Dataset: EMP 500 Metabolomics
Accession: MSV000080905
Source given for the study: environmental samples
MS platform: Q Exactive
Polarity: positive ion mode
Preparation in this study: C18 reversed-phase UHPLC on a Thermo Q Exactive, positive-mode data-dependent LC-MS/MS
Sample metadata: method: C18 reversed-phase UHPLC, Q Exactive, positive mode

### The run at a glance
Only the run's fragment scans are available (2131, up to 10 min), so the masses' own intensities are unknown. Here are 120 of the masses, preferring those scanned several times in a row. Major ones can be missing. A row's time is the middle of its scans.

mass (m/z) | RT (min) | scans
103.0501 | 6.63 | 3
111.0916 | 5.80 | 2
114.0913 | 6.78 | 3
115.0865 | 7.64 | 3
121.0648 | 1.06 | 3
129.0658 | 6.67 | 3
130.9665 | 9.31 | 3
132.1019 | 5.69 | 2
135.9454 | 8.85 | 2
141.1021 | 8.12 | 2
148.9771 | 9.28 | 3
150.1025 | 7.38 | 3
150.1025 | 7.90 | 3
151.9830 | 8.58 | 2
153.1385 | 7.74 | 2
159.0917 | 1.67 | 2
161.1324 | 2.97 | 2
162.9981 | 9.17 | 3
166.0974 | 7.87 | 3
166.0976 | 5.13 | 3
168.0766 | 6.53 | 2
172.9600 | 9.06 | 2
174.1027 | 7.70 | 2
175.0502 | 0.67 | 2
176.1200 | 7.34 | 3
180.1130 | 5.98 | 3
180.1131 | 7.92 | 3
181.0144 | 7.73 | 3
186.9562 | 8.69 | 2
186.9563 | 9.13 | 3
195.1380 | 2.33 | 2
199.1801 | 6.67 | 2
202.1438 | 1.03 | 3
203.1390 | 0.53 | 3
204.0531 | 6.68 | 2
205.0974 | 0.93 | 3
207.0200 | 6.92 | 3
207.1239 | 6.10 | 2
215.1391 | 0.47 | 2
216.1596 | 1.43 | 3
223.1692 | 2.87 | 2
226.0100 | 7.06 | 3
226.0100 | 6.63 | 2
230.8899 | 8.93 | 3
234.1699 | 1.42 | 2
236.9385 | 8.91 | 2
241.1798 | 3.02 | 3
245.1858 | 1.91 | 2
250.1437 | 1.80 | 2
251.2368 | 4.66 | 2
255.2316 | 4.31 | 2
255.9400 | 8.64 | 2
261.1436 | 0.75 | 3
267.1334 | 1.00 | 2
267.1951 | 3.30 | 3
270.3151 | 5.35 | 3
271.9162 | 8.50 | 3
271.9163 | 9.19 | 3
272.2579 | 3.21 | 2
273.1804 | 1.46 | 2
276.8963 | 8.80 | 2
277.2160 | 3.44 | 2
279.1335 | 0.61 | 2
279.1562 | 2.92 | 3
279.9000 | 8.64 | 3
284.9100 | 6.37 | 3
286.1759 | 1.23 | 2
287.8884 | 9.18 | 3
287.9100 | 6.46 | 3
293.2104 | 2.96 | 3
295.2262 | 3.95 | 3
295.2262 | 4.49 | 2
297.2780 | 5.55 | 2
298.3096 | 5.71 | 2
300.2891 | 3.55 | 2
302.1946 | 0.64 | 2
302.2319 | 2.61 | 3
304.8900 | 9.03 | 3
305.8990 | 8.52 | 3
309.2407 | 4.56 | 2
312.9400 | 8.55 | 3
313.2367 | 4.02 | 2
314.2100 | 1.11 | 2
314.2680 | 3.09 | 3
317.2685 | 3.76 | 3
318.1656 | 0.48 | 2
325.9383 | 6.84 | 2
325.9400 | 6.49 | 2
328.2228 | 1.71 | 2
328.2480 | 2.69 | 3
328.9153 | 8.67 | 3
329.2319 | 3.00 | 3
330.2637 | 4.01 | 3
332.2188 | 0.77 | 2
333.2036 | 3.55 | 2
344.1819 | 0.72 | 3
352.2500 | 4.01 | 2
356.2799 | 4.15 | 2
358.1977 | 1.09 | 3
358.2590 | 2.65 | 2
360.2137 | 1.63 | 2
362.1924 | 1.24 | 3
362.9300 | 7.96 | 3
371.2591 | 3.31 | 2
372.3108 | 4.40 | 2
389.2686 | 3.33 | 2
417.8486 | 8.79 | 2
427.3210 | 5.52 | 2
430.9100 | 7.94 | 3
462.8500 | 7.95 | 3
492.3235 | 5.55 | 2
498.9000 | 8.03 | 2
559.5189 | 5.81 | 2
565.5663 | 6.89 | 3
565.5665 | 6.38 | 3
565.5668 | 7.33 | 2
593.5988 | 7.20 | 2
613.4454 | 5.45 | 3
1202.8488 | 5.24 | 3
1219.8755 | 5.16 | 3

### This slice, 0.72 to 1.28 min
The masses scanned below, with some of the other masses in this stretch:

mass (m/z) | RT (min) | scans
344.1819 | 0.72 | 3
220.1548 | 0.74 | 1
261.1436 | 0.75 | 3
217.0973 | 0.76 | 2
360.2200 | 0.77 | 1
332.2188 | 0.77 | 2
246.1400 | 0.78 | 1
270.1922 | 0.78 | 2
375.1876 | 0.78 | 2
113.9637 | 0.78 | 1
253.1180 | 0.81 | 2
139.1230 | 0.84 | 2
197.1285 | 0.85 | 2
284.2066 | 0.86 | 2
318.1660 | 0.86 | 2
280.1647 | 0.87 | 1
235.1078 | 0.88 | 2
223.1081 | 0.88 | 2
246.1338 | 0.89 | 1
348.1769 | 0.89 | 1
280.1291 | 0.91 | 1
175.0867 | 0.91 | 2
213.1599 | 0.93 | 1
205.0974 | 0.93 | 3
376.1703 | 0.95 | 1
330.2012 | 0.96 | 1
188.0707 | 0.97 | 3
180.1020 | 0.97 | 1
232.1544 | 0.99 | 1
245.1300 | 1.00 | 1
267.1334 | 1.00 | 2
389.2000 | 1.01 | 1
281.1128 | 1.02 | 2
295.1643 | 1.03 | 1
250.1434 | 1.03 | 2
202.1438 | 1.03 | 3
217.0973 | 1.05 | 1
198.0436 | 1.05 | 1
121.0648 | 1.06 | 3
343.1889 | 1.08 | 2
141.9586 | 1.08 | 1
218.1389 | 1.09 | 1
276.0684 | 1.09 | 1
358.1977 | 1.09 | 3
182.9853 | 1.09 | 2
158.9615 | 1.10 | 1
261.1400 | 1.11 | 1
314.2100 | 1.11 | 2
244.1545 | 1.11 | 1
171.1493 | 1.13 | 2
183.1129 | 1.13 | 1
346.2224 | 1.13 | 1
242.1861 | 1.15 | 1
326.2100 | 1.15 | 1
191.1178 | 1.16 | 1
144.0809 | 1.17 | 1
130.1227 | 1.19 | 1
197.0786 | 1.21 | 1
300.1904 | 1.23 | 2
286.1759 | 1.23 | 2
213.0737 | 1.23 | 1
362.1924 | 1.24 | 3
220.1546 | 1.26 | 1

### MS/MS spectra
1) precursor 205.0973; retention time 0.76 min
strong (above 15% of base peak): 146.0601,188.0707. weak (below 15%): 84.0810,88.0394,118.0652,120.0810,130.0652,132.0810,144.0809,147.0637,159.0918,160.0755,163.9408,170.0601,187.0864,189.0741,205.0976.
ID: [M+H]+ of Tryptophan (C11H12N2O2); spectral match. NC(Cc1c[nH]c2ccccc12)C(=O)O The spectrum does not separate it from O=C(O)CNCc1c[nH]c2ccccc12.
Assigned peaks:
205.0976 = C11H13N2O2+ precursor
188.0707 = C11H10NO2+
170.0601 = C11H8NO+
160.0755 = C10H10NO+
159.0918 = C10H11N2+
146.0601 = C9H8NO+
144.0809 = C10H10N+
132.0810 = C9H10N+
130.0652 = C9H8N+
118.0652 = C8H8N+

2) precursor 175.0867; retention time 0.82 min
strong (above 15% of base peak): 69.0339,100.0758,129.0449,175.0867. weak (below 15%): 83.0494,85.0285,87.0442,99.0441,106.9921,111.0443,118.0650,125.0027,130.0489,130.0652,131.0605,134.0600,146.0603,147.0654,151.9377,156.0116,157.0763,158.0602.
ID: Best ion formula, uncertain: C10H11N2O+. Estimated probability 0.85.
Assigned peaks:
175.0867 = C10H11N2O+ precursor
158.0602 = C10H8NO+
157.0763 = C10H9N2+
146.0603 = C9H8NO+
134.0600 = C8H8NO+
131.0605 = C8H7N2+
130.0652 = C9H8N+
129.0449 = C8H5N2+
118.0650 = C8H8N+
83.0494 = C5H7O+
69.0339 = C4H5O+

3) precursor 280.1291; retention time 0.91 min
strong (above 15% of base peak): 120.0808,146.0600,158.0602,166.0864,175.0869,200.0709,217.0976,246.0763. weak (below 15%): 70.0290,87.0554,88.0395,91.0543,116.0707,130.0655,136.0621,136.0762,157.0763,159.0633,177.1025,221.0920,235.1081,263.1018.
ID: [M+H]+ of C13H17N3O4; probably asparaginyl-phenylalanine, NC(=O)CC(N)C(=O)NC(Cc1ccccc1)C(=O)O or a near isomer. Estimated probability 0.87.
Assigned peaks:
263.1018 = C13H15N2O4+
235.1081 = C12H15N2O3+
221.0920 = C11H13N2O3+
217.0976 = C12H13N2O2+
200.0709 = C12H10NO2+
177.1025 = C10H13N2O+
175.0869 = C10H11N2O+
166.0864 = C9H12NO2+
158.0602 = C10H8NO+
157.0763 = C10H9N2+
146.0600 = C9H8NO+
136.0762 = C8H10NO+
130.0655 = C9H8N+
120.0808 = C8H10N+
116.0707 = C5H10NO2+
91.0543 = C7H7+
88.0395 = C3H6NO2+
87.0554 = C3H7N2O+

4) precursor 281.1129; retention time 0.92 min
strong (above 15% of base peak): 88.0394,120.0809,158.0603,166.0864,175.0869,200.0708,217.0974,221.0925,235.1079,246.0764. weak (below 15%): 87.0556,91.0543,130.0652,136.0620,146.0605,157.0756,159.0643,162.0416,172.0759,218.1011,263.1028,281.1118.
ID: C13H16N2O5, [M+H]+: Asp-Phe or an isomer (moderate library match). NC(CC(=O)O)C(=O)NC(Cc1ccccc1)C(=O)O.
Assigned peaks:
281.1118 = C13H17N2O5+ precursor
263.1028 = C13H15N2O4+
246.0764 = C13H12NO4+
235.1079 = C12H15N2O3+
221.0925 = C11H13N2O3+
217.0974 = C12H13N2O2+
200.0708 = C12H10NO2+
175.0869 = C10H11N2O+
172.0759 = C11H10NO+
166.0864 = C9H12NO2+
130.0652 = C9H8N+
120.0809 = C8H10N+
91.0543 = C7H7+
88.0394 = C3H6NO2+

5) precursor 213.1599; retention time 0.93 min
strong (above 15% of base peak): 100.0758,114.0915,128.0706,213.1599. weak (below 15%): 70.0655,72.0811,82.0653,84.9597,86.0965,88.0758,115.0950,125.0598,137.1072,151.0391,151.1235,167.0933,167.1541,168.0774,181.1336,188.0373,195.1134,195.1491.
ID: Ion formula C11H21N2O2+; adduct and structure open. Estimated probability 0.99.
Assigned peaks:
213.1599 = C11H21N2O2+ precursor
195.1491 = C11H19N2O+
181.1336 = C10H17N2O+
167.1541 = C10H19N2+
151.1235 = C9H15N2+
137.1072 = C8H13N2+
128.0706 = C6H10NO2+
125.0598 = C7H9O2+
114.0915 = C6H12NO+
100.0758 = C5H10NO+
88.0758 = C4H10NO+
86.0965 = C5H12N+
72.0811 = C4H10N+
70.0655 = C4H8N+

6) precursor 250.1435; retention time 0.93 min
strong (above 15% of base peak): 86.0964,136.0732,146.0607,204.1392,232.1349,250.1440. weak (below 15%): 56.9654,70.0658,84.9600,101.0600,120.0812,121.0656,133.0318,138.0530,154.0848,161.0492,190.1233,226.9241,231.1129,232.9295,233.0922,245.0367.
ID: Ion formula C14H20NO3+; adduct and structure open.

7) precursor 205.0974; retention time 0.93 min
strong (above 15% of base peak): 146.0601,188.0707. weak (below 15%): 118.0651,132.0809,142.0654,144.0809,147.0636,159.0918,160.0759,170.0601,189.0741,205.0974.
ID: Neutral formula C11H12N2O2 ([M+H]+); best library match Tryptophan, SMILES NC(Cc1c[nH]c2ccccc12)C(=O)O. Could also be O=C(O)CNCc1c[nH]c2ccccc12.
Assigned peaks:
205.0974 = C11H13N2O2+ precursor
188.0707 = C11H10NO2+
170.0601 = C11H8NO+
160.0759 = C10H10NO+
159.0918 = C10H11N2+
146.0601 = C9H8NO+
144.0809 = C10H10N+
142.0654 = C10H8N+
132.0809 = C9H10N+
118.0651 = C8H8N+

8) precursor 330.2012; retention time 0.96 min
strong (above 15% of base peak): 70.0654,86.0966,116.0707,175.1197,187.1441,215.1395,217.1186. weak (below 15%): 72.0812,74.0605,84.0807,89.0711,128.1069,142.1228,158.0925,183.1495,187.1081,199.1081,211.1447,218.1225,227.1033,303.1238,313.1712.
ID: Ion C15H28N3O5+, likely [M+H]+ of C15H27N3O5; structure open. Estimated probability 0.70.
Structure candidates for C15H27N3O5 [M+H]+, most likely first:
Ile-Pro-Thr, CCC(C)C(N)C(=O)N1CCCC1C(=O)NC(C(=O)O)C(C)O, p=0.07
Leu-Pro-Thr, CC(C)CC(N)C(=O)N1CCCC1C(=O)NC(C(=O)O)C(C)O, p=0.03
something else, p=0.90
Assigned peaks:
217.1186 = C9H17N2O4+
215.1395 = C10H19N2O3+
211.1447 = C11H19N2O2+
199.1081 = C9H15N2O3+
187.1441 = C9H19N2O2+
187.1081 = C8H15N2O3+
183.1495 = C10H19N2O+
158.0925 = C6H12N3O2+
142.1228 = C8H16NO+
128.1069 = C7H14NO+
116.0707 = C5H10NO2+
89.0711 = C3H9N2O+
86.0966 = C5H12N+
74.0605 = C3H8NO+
72.0812 = C4H10N+
70.0654 = C4H8N+

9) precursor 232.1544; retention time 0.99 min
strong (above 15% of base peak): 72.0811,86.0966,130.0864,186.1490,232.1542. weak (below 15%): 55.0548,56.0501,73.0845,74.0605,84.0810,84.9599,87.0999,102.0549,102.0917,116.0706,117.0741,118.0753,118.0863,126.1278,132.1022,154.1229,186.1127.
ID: Ion formula C11H22NO4+; adduct and structure open. Estimated probability 1.00.
Assigned peaks:
232.1542 = C11H22NO4+ precursor
186.1490 = C10H20NO2+
186.1127 = C9H16NO3+
154.1229 = C9H16NO+
132.1022 = C6H14NO2+
130.0864 = C6H12NO2+
126.1278 = C8H16N+
118.0863 = C5H12NO2+
116.0706 = C5H10NO2+
102.0917 = C5H12NO+
102.0549 = C4H8NO2+
86.0966 = C5H12N+
84.0810 = C5H10N+
74.0605 = C3H8NO+
72.0811 = C4H10N+
56.0501 = C3H6N+
55.0548 = C4H7+

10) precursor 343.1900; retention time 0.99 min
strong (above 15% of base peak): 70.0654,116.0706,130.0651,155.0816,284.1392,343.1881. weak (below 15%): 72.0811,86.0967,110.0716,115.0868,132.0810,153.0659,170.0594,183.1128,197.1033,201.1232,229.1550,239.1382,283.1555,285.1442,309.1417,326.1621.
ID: Ion C17H23N6O2+, likely [M+H]+ of C17H22N6O2; structure open. Estimated probability 0.91.
Structure candidates for C17H22N6O2 [M+H]+, most likely first:
NC(N)=NCCCC1NC(=O)C(Cc2c[nH]c3ccccc23)NC1=O, p=0.50
something else, p=0.50
Assigned peaks:
343.1881 = C17H23N6O2+ precursor
326.1621 = C17H20N5O2+
284.1392 = C16H18N3O2+
283.1555 = C16H19N4O+
197.1033 = C8H13N4O2+
183.1128 = C9H15N2O2+
170.0594 = C11H8NO+
155.0816 = C7H11N2O2+
153.0659 = C7H9N2O2+
132.0810 = C9H10N+
130.0651 = C9H8N+
116.0706 = C5H10NO2+
115.0868 = C5H11N2O+
110.0716 = C5H8N3+
86.0967 = C5H12N+
72.0811 = C4H10N+
70.0654 = C4H8N+

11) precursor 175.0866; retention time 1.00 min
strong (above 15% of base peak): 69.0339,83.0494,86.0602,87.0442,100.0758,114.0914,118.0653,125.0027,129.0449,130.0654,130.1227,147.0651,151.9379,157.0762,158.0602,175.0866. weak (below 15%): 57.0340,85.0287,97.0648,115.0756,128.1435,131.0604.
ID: Ion C10H11N2O+, likely [M+H]+ of C10H10N2O; structure open. Estimated probability 0.83.
Structure candidates for C10H10N2O [M+H]+, most likely first:
Cc1cc(=O)[nH]c2cc(N)ccc12, p=0.13
amino(quinolin-8-yl)methanol, NC(O)c1cccc2cccnc12, p=0.08
Nc1cccc2cc(O)cc(N)c12 (in silico), p=0.04
something else, p=0.75
Assigned peaks:
175.0866 = C10H11N2O+ precursor
158.0602 = C10H8NO+
157.0762 = C10H9N2+
131.0604 = C8H7N2+
130.0654 = C9H8N+
129.0449 = C8H5N2+
118.0653 = C8H8N+
97.0648 = C6H9O+
86.0602 = C4H8NO+
83.0494 = C5H7O+
69.0339 = C4H5O+
57.0340 = C3H5O+

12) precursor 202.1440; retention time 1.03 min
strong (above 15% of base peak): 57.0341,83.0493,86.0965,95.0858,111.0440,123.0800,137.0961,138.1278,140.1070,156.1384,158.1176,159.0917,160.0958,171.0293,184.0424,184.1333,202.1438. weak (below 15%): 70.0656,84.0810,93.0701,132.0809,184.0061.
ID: Ion C10H20NO3+, likely [M+H]+ of C10H19NO3; structure open. Estimated probability 0.90.
Structure candidates for C10H19NO3 [M+H]+, most likely first:
2-amino-8-oxodecanoic acid, CCC(=O)CCCCCC(N)C(=O)O, p=0.08
2-amino-5-oxodecanoic acid, CCCCCC(=O)CCC(N)C(=O)O, p=0.04
something else, p=0.88
Assigned peaks:
202.1438 = C10H20NO3+ precursor
184.1333 = C10H18NO2+
158.1176 = C8H16NO2+
156.1384 = C9H18NO+
140.1070 = C8H14NO+
138.1278 = C9H16N+
137.0961 = C9H13O+
132.0809 = C9H10N+
123.0800 = C8H11O+
111.0440 = C6H7O2+
95.0858 = C7H11+
93.0701 = C7H9+
86.0965 = C5H12N+
84.0810 = C5H10N+
83.0493 = C5H7O+
70.0656 = C4H8N+
57.0341 = C3H5O+

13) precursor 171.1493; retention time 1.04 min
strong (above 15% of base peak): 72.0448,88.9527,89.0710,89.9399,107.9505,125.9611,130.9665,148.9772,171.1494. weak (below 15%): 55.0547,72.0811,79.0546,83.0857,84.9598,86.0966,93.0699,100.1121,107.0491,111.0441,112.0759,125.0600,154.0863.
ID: Best ion formula, uncertain: C9H19N2O+. Some main peaks are unassigned, so the spectrum may be mixed.

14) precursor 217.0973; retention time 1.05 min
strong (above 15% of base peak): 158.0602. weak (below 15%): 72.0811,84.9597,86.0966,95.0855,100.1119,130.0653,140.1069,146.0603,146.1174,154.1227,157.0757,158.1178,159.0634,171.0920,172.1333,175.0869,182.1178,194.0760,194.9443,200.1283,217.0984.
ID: Ion formula C12H13N2O2+; adduct and structure open. Estimated probability 1.00.
Structure candidates, most likely first:
Bacilsubteramide A, CC(=O)NCCC1(O)C(=O)Nc2ccccc21 as [M+H-H2O]+, p=0.17
CC(=O)NCC=C1C(=O)Nc2ccccc21 as [M+H]+ (in silico), p=0.03
something else, p=0.80
Assigned peaks:
217.0984 = C12H13N2O2+ precursor
175.0869 = C10H11N2O+
171.0920 = C11H11N2+
158.0602 = C10H8NO+
157.0757 = C10H9N2+
146.0603 = C9H8NO+
130.0653 = C9H8N+

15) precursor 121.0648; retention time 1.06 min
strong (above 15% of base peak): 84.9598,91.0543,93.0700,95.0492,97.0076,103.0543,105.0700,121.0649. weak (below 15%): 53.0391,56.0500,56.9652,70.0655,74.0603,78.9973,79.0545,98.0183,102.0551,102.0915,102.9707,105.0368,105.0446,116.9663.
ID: Mass differences fit H2O to 103.0543, CO to 93.0700, CH2O to 91.0543, C2H2O to 79.0545. By mass alone: 105.0700 C8H9+, 103.0543 C8H7+, 95.0492 C6H7O+, 93.0700 C7H9+, 91.0543 C7H7+, 79.0545 C6H7+, 53.0391 C4H5+. Possible markers: 91.0543 (benzyl or tropylium).

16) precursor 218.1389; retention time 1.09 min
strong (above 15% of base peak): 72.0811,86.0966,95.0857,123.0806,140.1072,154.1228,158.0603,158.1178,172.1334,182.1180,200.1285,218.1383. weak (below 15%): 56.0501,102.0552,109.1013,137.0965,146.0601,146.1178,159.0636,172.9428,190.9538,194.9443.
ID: Ion formula C10H20NO4+; adduct and structure open. Estimated probability 1.00.
Assigned peaks:
218.1383 = C10H20NO4+ precursor
200.1285 = C10H18NO3+
182.1180 = C10H16NO2+
172.1334 = C9H18NO2+
158.1178 = C8H16NO2+
154.1228 = C9H16NO+
146.1178 = C7H16NO2+
140.1072 = C8H14NO+
137.0965 = C9H13O+
123.0806 = C8H11O+
109.1013 = C8H13+
102.0552 = C4H8NO2+
95.0857 = C7H11+
86.0966 = C5H12N+
72.0811 = C4H10N+
56.0501 = C3H6N+

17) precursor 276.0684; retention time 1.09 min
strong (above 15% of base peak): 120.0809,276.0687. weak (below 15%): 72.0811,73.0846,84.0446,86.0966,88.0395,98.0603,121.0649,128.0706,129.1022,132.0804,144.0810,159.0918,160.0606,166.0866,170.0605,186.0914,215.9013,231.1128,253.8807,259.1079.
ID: By mass alone: 144.0810 C10H10N+, 132.0804 C9H10N+, 121.0649 C8H9O+, 120.0809 C8H10N+, 98.0603 C5H8NO+, 88.0395 C3H6NO2+, 84.0446 C4H6NO+, 72.0811 C4H10N+. Possible markers: 120.0809 (phenylalanine immonium), 84.0446 (glutamate or glutamine fragment).

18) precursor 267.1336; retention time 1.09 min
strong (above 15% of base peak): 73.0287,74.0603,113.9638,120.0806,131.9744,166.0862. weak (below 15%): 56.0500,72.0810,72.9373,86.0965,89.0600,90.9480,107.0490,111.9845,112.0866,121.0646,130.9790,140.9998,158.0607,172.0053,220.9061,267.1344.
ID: Ion formula C13H19N2O4+; adduct and structure open. Some main peaks are unassigned, so the spectrum may be mixed.

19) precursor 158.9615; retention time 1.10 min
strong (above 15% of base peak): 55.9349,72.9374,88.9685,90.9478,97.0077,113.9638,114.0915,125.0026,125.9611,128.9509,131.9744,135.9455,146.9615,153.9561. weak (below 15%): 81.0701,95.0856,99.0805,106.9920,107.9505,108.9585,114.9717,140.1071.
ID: Reads as salt cluster ion. Estimated probability 0.80.

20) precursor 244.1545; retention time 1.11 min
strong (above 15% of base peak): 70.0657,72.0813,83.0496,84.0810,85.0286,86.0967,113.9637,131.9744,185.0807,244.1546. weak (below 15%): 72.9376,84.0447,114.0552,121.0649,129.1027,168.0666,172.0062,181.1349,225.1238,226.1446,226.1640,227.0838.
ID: Ion formula C12H22NO4+; adduct and structure open. Estimated probability 0.99.
Assigned peaks:
244.1546 = C12H22NO4+ precursor
226.1446 = C12H20NO3+
185.0807 = C9H13O4+
121.0649 = C8H9O+
114.0552 = C5H8NO2+
86.0967 = C5H12N+
85.0286 = C4H5O2+
84.0810 = C5H10N+
84.0447 = C4H6NO+
83.0496 = C5H7O+
72.0813 = C4H10N+
70.0657 = C4H8N+

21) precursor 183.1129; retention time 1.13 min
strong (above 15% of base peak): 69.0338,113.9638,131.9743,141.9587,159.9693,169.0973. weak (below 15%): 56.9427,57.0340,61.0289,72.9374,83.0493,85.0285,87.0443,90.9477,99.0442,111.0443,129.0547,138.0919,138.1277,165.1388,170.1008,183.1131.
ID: By mass alone: 83.0493 C5H7O+, 69.0338 C4H5O+.

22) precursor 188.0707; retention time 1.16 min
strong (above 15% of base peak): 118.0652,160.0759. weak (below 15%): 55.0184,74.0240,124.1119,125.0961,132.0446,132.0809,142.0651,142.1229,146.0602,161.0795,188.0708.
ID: This mass peaks at the same time as that of scan 1, and the two masses fit one molecule, C11H12N2O2, as [M+H]+ there and [M+H-NH3]+ here. The ion is then C11H10NO2+.
Assigned peaks:
188.0708 = C11H10NO2+ precursor
160.0759 = C10H10NO+
132.0809 = C9H10N+
118.0652 = C8H8N+
55.0184 = C3H3O+

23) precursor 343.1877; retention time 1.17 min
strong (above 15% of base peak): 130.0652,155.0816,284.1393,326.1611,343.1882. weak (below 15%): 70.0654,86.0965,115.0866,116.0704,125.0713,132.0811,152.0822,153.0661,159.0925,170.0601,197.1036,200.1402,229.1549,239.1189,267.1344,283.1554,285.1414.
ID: Tentatively NC(N)=NCCCC1NC(=O)C(Cc2c[nH]c3ccccc23)NC1=O or a related isomer (C17H22N6O2, [M+H]+). Estimated probability 0.55.
Assigned peaks:
343.1882 = C17H23N6O2+ precursor
326.1611 = C17H20N5O2+
284.1393 = C16H18N3O2+
283.1554 = C16H19N4O+
200.1402 = C9H18N3O2+
197.1036 = C8H13N4O2+
170.0601 = C11H8NO+
155.0816 = C7H11N2O2+
153.0661 = C7H9N2O2+
152.0822 = C7H10N3O+
132.0811 = C9H10N+
130.0652 = C9H8N+
115.0866 = C5H11N2O+
86.0965 = C5H12N+
70.0654 = C4H8N+

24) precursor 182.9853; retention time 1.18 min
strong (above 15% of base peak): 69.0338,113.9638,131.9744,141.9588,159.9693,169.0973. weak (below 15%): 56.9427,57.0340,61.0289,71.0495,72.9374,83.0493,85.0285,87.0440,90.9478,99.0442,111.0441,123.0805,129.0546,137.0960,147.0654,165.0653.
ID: Likely iron adduct ion: FeC5H7N2O2+. This scan alone may not settle the call. Estimated probability 0.92.

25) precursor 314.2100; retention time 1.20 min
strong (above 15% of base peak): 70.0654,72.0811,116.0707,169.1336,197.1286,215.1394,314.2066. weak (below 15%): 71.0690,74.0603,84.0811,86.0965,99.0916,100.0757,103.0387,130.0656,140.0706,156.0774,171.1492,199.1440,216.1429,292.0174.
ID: By mass alone: 130.0656 C9H8N+, 116.0707 C5H10NO2+, 86.0965 C5H12N+, 72.0811 C4H10N+, 70.0654 C4H8N+. Possible markers: 70.0654 (proline immonium).

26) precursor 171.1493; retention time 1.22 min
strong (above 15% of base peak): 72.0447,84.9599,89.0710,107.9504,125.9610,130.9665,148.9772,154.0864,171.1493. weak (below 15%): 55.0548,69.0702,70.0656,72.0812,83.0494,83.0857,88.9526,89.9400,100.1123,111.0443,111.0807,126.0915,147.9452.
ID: Best ion formula, uncertain: C9H19N2O+. Some main peaks are unassigned, so the spectrum may be mixed.

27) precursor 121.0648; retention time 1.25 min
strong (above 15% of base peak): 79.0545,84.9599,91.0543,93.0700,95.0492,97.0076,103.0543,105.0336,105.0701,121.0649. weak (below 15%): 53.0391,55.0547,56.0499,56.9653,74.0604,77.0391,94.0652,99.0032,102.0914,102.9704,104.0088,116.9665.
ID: Ion formula C8H9O+; adduct and structure open. Estimated probability 1.00.
Assigned peaks:
121.0649 = C8H9O+ precursor
105.0336 = C7H5O+
103.0543 = C8H7+
95.0492 = C6H7O+
93.0700 = C7H9+
91.0543 = C7H7+
79.0545 = C6H7+
53.0391 = C4H5+

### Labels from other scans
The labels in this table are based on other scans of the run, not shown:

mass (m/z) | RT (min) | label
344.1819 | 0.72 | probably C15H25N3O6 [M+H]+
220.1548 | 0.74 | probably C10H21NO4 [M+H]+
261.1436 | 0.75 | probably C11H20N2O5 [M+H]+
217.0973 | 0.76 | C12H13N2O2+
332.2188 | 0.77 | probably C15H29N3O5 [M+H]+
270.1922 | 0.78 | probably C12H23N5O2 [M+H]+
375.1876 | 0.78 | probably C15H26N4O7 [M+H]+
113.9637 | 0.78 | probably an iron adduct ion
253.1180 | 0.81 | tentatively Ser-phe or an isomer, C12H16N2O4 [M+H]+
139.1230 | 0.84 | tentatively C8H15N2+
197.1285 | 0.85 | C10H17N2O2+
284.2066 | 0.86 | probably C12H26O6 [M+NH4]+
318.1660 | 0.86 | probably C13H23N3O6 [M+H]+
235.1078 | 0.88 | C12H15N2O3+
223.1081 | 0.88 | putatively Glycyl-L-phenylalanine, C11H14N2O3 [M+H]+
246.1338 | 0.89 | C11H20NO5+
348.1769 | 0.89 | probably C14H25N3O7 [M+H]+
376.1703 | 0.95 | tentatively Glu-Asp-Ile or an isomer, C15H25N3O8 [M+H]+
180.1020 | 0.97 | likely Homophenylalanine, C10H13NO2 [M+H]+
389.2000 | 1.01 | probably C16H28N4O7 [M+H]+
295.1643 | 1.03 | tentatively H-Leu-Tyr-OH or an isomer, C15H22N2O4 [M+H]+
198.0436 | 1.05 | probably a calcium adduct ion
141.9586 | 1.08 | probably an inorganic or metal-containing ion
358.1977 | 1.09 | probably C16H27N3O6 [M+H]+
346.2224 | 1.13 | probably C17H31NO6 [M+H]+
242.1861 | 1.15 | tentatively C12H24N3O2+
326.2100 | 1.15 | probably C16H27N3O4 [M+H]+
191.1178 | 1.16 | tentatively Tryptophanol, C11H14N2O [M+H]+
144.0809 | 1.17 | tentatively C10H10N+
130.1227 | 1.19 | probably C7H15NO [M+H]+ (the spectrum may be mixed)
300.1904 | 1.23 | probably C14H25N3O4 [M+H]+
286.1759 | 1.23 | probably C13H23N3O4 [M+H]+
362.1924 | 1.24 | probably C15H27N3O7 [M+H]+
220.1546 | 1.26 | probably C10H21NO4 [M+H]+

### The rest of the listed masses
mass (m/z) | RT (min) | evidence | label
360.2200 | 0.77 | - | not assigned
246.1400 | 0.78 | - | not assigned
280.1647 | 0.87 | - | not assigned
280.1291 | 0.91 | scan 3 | likely asparaginyl-phenylalanine or an isomer, C13H17N3O4 [M+H]+
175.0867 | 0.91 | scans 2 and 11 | probably C10H10N2O [M+H]+
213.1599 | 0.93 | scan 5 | C11H21N2O2+
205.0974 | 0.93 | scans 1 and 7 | putatively Tryptophan or an isomer, C11H12N2O2 [M+H]+
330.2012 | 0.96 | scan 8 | probably C15H27N3O5 [M+H]+
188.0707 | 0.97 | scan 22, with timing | probably [M+H-NH3]+ of the molecule that gives 205.0974 (putatively Tryptophan or an isomer)
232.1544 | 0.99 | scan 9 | C11H22NO4+
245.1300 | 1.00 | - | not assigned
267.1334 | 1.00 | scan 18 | probably C13H19N2O4+ (the spectrum may be mixed)
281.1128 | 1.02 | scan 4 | tentatively Asp-Phe or an isomer, C13H16N2O5 [M+H]+
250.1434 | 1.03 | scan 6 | probably C14H20NO3+
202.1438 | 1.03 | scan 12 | probably C10H19NO3 [M+H]+
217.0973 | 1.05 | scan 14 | C12H13N2O2+
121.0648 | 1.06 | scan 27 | C8H9O+
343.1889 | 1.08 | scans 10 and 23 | tentatively NC(N)=NCCCC1NC(=O)C(Cc2c[nH]c3ccccc23)NC1=O or an isomer, C17H22N6O2 [M+H]+
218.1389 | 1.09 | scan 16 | C10H20NO4+
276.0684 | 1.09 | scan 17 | not assigned
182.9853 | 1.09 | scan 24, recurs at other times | probably an iron adduct ion (perhaps background, or a peak's tail)
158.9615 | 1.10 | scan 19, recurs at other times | probably a salt cluster ion (perhaps background, or a peak's tail)
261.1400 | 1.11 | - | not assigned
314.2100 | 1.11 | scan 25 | not assigned
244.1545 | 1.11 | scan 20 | C12H22NO4+
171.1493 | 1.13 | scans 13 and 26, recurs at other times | tentatively C9H19N2O+ (the spectrum may be mixed) (perhaps background, or a peak's tail)
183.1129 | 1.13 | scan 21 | not assigned
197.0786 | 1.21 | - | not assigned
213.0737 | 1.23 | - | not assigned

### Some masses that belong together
- At 0.93 min, 2 masses probably come from one molecule, putatively Tryptophan or an isomer (C11H12N2O2): 205.0974 [M+H]+ and 188.0707 [M+H-NH3]+.